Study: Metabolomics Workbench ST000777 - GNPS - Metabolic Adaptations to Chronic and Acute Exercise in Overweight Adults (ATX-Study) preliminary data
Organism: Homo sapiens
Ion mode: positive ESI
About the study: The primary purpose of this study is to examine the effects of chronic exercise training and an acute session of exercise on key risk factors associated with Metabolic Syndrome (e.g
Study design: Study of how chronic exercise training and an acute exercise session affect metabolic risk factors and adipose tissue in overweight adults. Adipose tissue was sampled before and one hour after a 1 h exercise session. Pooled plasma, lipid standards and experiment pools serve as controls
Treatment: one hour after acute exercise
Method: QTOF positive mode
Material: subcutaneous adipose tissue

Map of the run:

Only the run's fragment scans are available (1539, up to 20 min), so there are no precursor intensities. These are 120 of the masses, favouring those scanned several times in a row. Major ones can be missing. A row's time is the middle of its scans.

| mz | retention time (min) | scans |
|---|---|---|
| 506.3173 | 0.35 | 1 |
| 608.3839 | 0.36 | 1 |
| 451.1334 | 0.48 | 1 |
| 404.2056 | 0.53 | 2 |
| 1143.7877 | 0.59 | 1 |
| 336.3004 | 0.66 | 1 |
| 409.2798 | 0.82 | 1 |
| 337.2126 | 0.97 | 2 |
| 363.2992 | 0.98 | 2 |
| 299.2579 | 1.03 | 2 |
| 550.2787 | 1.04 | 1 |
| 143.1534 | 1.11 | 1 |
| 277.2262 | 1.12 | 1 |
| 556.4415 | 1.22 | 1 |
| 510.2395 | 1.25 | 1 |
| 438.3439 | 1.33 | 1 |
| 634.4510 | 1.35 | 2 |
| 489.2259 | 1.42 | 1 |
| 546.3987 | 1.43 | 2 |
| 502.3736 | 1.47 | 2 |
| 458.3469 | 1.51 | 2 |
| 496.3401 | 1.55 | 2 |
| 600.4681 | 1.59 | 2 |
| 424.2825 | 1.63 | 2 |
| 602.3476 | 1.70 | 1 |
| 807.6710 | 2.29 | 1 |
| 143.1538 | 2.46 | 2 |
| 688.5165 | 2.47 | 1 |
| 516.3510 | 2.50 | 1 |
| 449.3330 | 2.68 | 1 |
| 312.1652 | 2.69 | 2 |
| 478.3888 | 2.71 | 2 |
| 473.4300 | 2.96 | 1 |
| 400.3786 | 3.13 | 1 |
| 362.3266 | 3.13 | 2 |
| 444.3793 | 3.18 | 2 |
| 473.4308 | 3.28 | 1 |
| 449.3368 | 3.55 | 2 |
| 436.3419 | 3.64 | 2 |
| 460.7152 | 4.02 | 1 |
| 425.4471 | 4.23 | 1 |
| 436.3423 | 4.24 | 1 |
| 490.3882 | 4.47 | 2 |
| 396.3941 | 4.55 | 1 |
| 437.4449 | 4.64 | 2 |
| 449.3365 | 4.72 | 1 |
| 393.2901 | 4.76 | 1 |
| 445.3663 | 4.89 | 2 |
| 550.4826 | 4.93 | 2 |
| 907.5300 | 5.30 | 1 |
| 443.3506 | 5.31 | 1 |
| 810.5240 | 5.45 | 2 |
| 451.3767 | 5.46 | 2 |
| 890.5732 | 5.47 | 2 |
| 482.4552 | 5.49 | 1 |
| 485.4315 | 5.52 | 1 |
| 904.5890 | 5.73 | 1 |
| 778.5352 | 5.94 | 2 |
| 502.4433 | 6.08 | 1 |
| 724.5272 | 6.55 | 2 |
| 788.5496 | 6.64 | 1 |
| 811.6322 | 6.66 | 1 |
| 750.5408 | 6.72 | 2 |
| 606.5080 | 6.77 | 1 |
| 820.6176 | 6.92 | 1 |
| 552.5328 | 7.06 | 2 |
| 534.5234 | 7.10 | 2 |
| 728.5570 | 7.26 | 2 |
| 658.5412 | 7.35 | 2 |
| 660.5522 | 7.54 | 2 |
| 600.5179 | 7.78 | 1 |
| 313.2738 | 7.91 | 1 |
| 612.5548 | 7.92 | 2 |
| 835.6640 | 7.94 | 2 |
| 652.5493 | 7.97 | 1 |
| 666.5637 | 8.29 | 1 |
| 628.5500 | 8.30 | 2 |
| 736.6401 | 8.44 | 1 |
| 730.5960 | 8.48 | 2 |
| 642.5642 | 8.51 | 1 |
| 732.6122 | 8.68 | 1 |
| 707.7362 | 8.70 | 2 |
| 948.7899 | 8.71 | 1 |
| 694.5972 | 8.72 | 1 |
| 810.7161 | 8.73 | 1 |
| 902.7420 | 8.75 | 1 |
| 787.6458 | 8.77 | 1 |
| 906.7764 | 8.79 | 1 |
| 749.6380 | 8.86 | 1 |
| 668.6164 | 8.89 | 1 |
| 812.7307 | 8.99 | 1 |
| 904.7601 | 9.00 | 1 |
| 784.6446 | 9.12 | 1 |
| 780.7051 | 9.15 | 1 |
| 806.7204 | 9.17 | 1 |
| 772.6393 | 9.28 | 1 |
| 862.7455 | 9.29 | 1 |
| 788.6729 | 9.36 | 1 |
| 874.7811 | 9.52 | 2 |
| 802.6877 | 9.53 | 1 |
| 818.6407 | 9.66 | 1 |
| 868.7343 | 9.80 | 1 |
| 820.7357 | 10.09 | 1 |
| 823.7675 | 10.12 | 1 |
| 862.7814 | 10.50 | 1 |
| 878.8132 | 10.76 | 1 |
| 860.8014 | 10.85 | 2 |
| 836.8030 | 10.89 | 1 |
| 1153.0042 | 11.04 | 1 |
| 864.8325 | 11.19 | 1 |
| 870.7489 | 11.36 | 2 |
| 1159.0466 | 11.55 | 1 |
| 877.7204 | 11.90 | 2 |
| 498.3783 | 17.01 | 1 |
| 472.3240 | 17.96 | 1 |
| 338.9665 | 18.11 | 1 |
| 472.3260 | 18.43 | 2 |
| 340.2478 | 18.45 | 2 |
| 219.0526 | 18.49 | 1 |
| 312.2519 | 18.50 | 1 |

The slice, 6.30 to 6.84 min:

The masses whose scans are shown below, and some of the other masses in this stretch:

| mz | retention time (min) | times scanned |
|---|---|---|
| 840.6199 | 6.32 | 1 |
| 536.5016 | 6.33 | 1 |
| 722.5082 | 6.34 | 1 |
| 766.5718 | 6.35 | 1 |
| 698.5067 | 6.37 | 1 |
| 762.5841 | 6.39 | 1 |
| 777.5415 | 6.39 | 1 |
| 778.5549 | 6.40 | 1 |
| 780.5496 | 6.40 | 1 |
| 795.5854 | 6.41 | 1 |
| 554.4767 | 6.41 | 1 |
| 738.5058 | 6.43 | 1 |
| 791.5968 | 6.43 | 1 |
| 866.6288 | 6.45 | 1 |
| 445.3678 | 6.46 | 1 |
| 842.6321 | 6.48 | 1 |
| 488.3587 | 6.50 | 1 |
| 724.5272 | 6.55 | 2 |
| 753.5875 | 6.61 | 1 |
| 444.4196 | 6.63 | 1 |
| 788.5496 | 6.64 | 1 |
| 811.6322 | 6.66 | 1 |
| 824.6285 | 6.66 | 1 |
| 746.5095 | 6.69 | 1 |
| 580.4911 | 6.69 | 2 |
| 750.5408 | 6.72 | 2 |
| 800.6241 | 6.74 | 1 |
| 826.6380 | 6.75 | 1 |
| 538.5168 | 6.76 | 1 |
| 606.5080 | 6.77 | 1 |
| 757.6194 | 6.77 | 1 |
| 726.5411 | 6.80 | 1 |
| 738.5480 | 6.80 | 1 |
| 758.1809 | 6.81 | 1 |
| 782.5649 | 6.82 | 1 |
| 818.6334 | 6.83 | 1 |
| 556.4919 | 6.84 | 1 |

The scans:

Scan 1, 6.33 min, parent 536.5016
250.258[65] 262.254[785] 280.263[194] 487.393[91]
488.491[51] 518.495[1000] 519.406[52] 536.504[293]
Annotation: Likely formula C34H65NO3 ([M+H]+, ion C34H66NO3+).
Peak formulas, by exact mass: m/z 262.254 C18H32N+ | m/z 280.263 C18H34NO+ | m/z 518.495 C34H64NO2+ (loss of H2O) | m/z 536.504 C34H66NO3+ (precursor)

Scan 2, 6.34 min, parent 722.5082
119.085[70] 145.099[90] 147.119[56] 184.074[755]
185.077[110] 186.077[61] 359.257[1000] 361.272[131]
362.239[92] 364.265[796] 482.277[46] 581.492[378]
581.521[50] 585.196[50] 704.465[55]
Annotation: The ion is C41H73NO7P+. Likely class: Glycerophospholipids.
Peak formulas, by exact mass: m/z 119.085 C9H11+ | m/z 184.074 C5H15NO4P+ | m/z 359.257 C23H35O3+ | m/z 361.272 C23H37O3+ | m/z 364.265 C25H34NO+

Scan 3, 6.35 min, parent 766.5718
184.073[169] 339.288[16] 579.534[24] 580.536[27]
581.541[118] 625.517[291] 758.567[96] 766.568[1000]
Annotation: [M+H]+ of PC O-36:5, C44H80NO7P (rule-based lipid annotation).
Peak formulas, by exact mass: m/z 184.073 C5H15NO4P+ | m/z 339.288 C21H39O3+ | m/z 579.534 C37H71O4+ | m/z 766.568 C44H81NO7P+ (precursor)

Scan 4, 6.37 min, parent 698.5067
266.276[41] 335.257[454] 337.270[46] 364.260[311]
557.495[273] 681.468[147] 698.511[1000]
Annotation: Likely formula C39H72NO7P ([M+H]+, ion C39H73NO7P+).
Peak formulas, by exact mass: m/z 335.257 C21H35O3+ | m/z 364.260 C18H39NO4P+ | m/z 557.495 C37H65O3+ | m/z 698.511 C39H73NO7P+ (precursor)

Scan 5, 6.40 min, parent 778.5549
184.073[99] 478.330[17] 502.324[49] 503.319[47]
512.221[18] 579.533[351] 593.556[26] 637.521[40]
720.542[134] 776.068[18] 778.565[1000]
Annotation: A weak lead: PS 35:0, C41H80NO10P, [M+H]+.
Peak formulas, by exact mass: m/z 184.073 C5H15NO4P+ | m/z 478.330 C24H49NO6P+ | m/z 579.533 C37H71O4+ | m/z 637.521 C38H72NO4P+• | m/z 778.565 C41H81NO10P+ (precursor)

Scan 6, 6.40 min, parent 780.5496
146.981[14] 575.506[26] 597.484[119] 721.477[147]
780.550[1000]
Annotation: Likely formula C42H80NO8P ([M+Na]+, ion C42H80NNaO8P+). This scan alone may not settle the call.
Peak formulas, by exact mass: m/z 146.981 C2H5NaO4P+ | m/z 721.477 C39H71NaO8P+ (loss of C3H9N) | m/z 780.550 C42H80NNaO8P+ (precursor)

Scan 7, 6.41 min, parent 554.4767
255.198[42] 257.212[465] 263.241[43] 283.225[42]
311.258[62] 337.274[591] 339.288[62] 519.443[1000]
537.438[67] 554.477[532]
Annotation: diacylglycerol; DG 12:0_18:2; C33H60O5; [M+NH4]+.
Peak formulas, by exact mass: m/z 257.212 C15H29O3+ | m/z 311.258 C19H35O3+ | m/z 337.274 C21H37O3+ | m/z 519.443 C33H59O4+ (loss of H2O + NH3) | m/z 554.477 C33H64NO5+ (precursor)

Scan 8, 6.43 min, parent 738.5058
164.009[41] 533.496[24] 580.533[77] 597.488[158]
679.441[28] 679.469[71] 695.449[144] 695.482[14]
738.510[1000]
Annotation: [M+H]+ of PE 36:5, C41H72NO8P (rule-based lipid annotation).
Peak formulas, by exact mass: m/z 580.533 C36H70NO4+ | m/z 597.488 C39H65O4+ | m/z 679.469 C39H68O7P+ (loss of C2H5NO) | m/z 738.510 C41H73NO8P+ (precursor)

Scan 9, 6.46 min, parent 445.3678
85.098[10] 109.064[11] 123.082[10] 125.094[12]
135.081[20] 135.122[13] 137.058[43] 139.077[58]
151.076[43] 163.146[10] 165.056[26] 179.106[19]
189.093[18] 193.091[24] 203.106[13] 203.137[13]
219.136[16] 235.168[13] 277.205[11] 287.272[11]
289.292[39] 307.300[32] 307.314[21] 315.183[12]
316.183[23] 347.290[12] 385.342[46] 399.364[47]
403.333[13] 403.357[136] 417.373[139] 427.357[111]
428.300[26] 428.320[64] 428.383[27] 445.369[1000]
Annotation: Best ion formula, uncertain: C29H49O3+. This scan alone may not settle the call.
Peak formulas, by exact mass: m/z 109.064 C7H9O+ | m/z 135.081 C9H11O+ | m/z 151.076 C9H11O2+ | m/z 203.106 C13H15O2+ | m/z 287.272 C21H35+ | m/z 307.300 C21H39O+ | m/z 399.364 C28H47O+ (loss of CH2O2) | m/z 403.357 C27H47O2+ (loss of C2H2O) | m/z 417.373 C28H49O2+ (loss of CO) | m/z 427.357 C29H47O2+ (loss of H2O) | m/z 445.369 C29H49O3+ (precursor)

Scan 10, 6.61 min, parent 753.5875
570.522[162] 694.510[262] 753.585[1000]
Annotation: The ion is C41H83N2NaO6P+. This scan alone may not settle the call.

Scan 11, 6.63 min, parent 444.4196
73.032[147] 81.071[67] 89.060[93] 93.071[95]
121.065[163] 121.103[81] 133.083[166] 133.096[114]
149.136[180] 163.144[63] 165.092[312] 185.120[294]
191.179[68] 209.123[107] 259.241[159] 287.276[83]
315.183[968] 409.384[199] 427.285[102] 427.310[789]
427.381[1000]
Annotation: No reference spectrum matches. No formula scored well. Neutral losses: H2O + NH3 to 409.384. Small ions: 163.144 C7H19N2O2+, 121.065 C8H9O+, 89.060 C4H9O2+.

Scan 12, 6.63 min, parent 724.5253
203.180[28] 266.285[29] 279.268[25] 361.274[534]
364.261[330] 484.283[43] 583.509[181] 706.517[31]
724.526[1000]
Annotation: The ion is C41H75NO7P+. Likely class: Glycerophospholipids.
Peak formulas, by exact mass: m/z 203.180 C15H23+ | m/z 266.285 C18H36N+ | m/z 279.268 C19H35O+ | m/z 361.274 C23H37O3+ | m/z 364.261 C18H39NO4P+ | m/z 484.283 C25H43NO6P+ | m/z 583.509 C39H67O3+ | m/z 706.517 C41H73NO6P+ (loss of H2O) | m/z 724.526 C41H75NO7P+ (precursor)

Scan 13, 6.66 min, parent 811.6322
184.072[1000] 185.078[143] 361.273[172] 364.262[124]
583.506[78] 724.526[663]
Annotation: Likely formula C46H84NO7P ([M+NH4]+, ion C46H88N2O7P+).
Peak formulas, by exact mass: m/z 361.273 C23H37O3+ | m/z 724.526 C41H75NO7P+ (loss of C5H13N)

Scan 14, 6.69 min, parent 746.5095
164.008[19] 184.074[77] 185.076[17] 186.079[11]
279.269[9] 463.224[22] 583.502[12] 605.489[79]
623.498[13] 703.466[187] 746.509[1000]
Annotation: Best ion formula, uncertain: C41H74NNaO7P+. This ion alone may not settle the call.
Peak formulas, by exact mass: m/z 164.008 C2H8NNaO4P+ | m/z 279.269 C19H35O+ | m/z 463.224 C23H37NaO6P+ | m/z 605.489 C39H66NaO3+ | m/z 703.466 C39H69NaO7P+ (loss of C2H5N) | m/z 746.509 C41H74NNaO7P+ (precursor)

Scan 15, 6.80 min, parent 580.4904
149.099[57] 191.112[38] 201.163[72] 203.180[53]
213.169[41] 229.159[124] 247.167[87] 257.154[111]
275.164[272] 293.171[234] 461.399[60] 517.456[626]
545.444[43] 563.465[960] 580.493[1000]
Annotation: Likely formula C35H62O5 ([M+NH4]+, ion C35H66NO5+).
Peak formulas, by exact mass: m/z 201.163 C15H21+ | m/z 203.180 C15H23+ | m/z 229.159 C16H21O+ | m/z 257.154 C17H21O2+ | m/z 275.164 C17H23O3+ | m/z 461.399 C30H53O3+ | m/z 563.465 C35H63O5+ (loss of NH3) | m/z 580.493 C35H66NO5+ (precursor)

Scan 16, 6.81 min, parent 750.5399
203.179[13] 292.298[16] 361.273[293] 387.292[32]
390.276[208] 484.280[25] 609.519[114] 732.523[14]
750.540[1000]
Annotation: Likely formula C43H76NO7P ([M+H]+, ion C43H77NO7P+). Likely class: Glycerophospholipids.
Peak formulas, by exact mass: m/z 203.179 C15H23+ | m/z 361.273 C23H37O3+ | m/z 390.276 C20H41NO4P+ | m/z 484.280 C25H43NO6P+ | m/z 750.540 C43H77NO7P+ (precursor)

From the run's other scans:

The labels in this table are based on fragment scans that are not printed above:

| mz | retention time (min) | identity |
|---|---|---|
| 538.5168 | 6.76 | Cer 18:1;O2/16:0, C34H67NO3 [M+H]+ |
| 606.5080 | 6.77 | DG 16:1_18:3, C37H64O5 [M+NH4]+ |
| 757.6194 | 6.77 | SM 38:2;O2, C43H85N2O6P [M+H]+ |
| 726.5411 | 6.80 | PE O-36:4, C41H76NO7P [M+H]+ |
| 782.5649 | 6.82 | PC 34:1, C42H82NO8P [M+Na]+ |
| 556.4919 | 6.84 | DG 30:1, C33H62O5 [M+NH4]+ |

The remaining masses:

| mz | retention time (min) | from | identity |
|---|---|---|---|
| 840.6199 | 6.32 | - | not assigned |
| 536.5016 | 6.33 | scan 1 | probably C34H65NO3 [M+H]+ |
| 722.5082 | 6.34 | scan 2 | C41H73NO7P+ |
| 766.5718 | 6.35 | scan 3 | PC O-36:5, C44H80NO7P [M+H]+ |
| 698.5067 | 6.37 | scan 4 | probably C39H72NO7P [M+H]+ |
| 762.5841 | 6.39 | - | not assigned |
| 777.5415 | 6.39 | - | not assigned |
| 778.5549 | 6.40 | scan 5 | tentatively PS 35:0, C41H80NO10P [M+H]+ |
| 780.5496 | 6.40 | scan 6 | probably C42H80NO8P [M+Na]+ |
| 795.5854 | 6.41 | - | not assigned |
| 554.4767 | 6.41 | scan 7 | DG 12:0_18:2, C33H60O5 [M+NH4]+ |
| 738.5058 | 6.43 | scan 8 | PE 36:5, C41H72NO8P [M+H]+ |
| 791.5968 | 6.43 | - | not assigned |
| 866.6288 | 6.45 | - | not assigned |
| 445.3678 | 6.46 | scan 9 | tentatively C29H49O3+ |
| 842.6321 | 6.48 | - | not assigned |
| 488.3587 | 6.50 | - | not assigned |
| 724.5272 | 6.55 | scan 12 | C41H75NO7P+ |
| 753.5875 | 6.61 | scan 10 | probably C41H83N2NaO6P+ |
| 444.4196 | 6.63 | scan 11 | not assigned |
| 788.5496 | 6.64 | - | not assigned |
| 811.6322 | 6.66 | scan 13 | probably C46H84NO7P [M+NH4]+ |
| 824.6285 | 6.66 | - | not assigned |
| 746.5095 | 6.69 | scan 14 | tentatively C41H74NNaO7P+ |
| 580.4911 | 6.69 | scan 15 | probably C35H62O5 [M+NH4]+ |
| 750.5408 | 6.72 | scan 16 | probably C43H76NO7P [M+H]+ |
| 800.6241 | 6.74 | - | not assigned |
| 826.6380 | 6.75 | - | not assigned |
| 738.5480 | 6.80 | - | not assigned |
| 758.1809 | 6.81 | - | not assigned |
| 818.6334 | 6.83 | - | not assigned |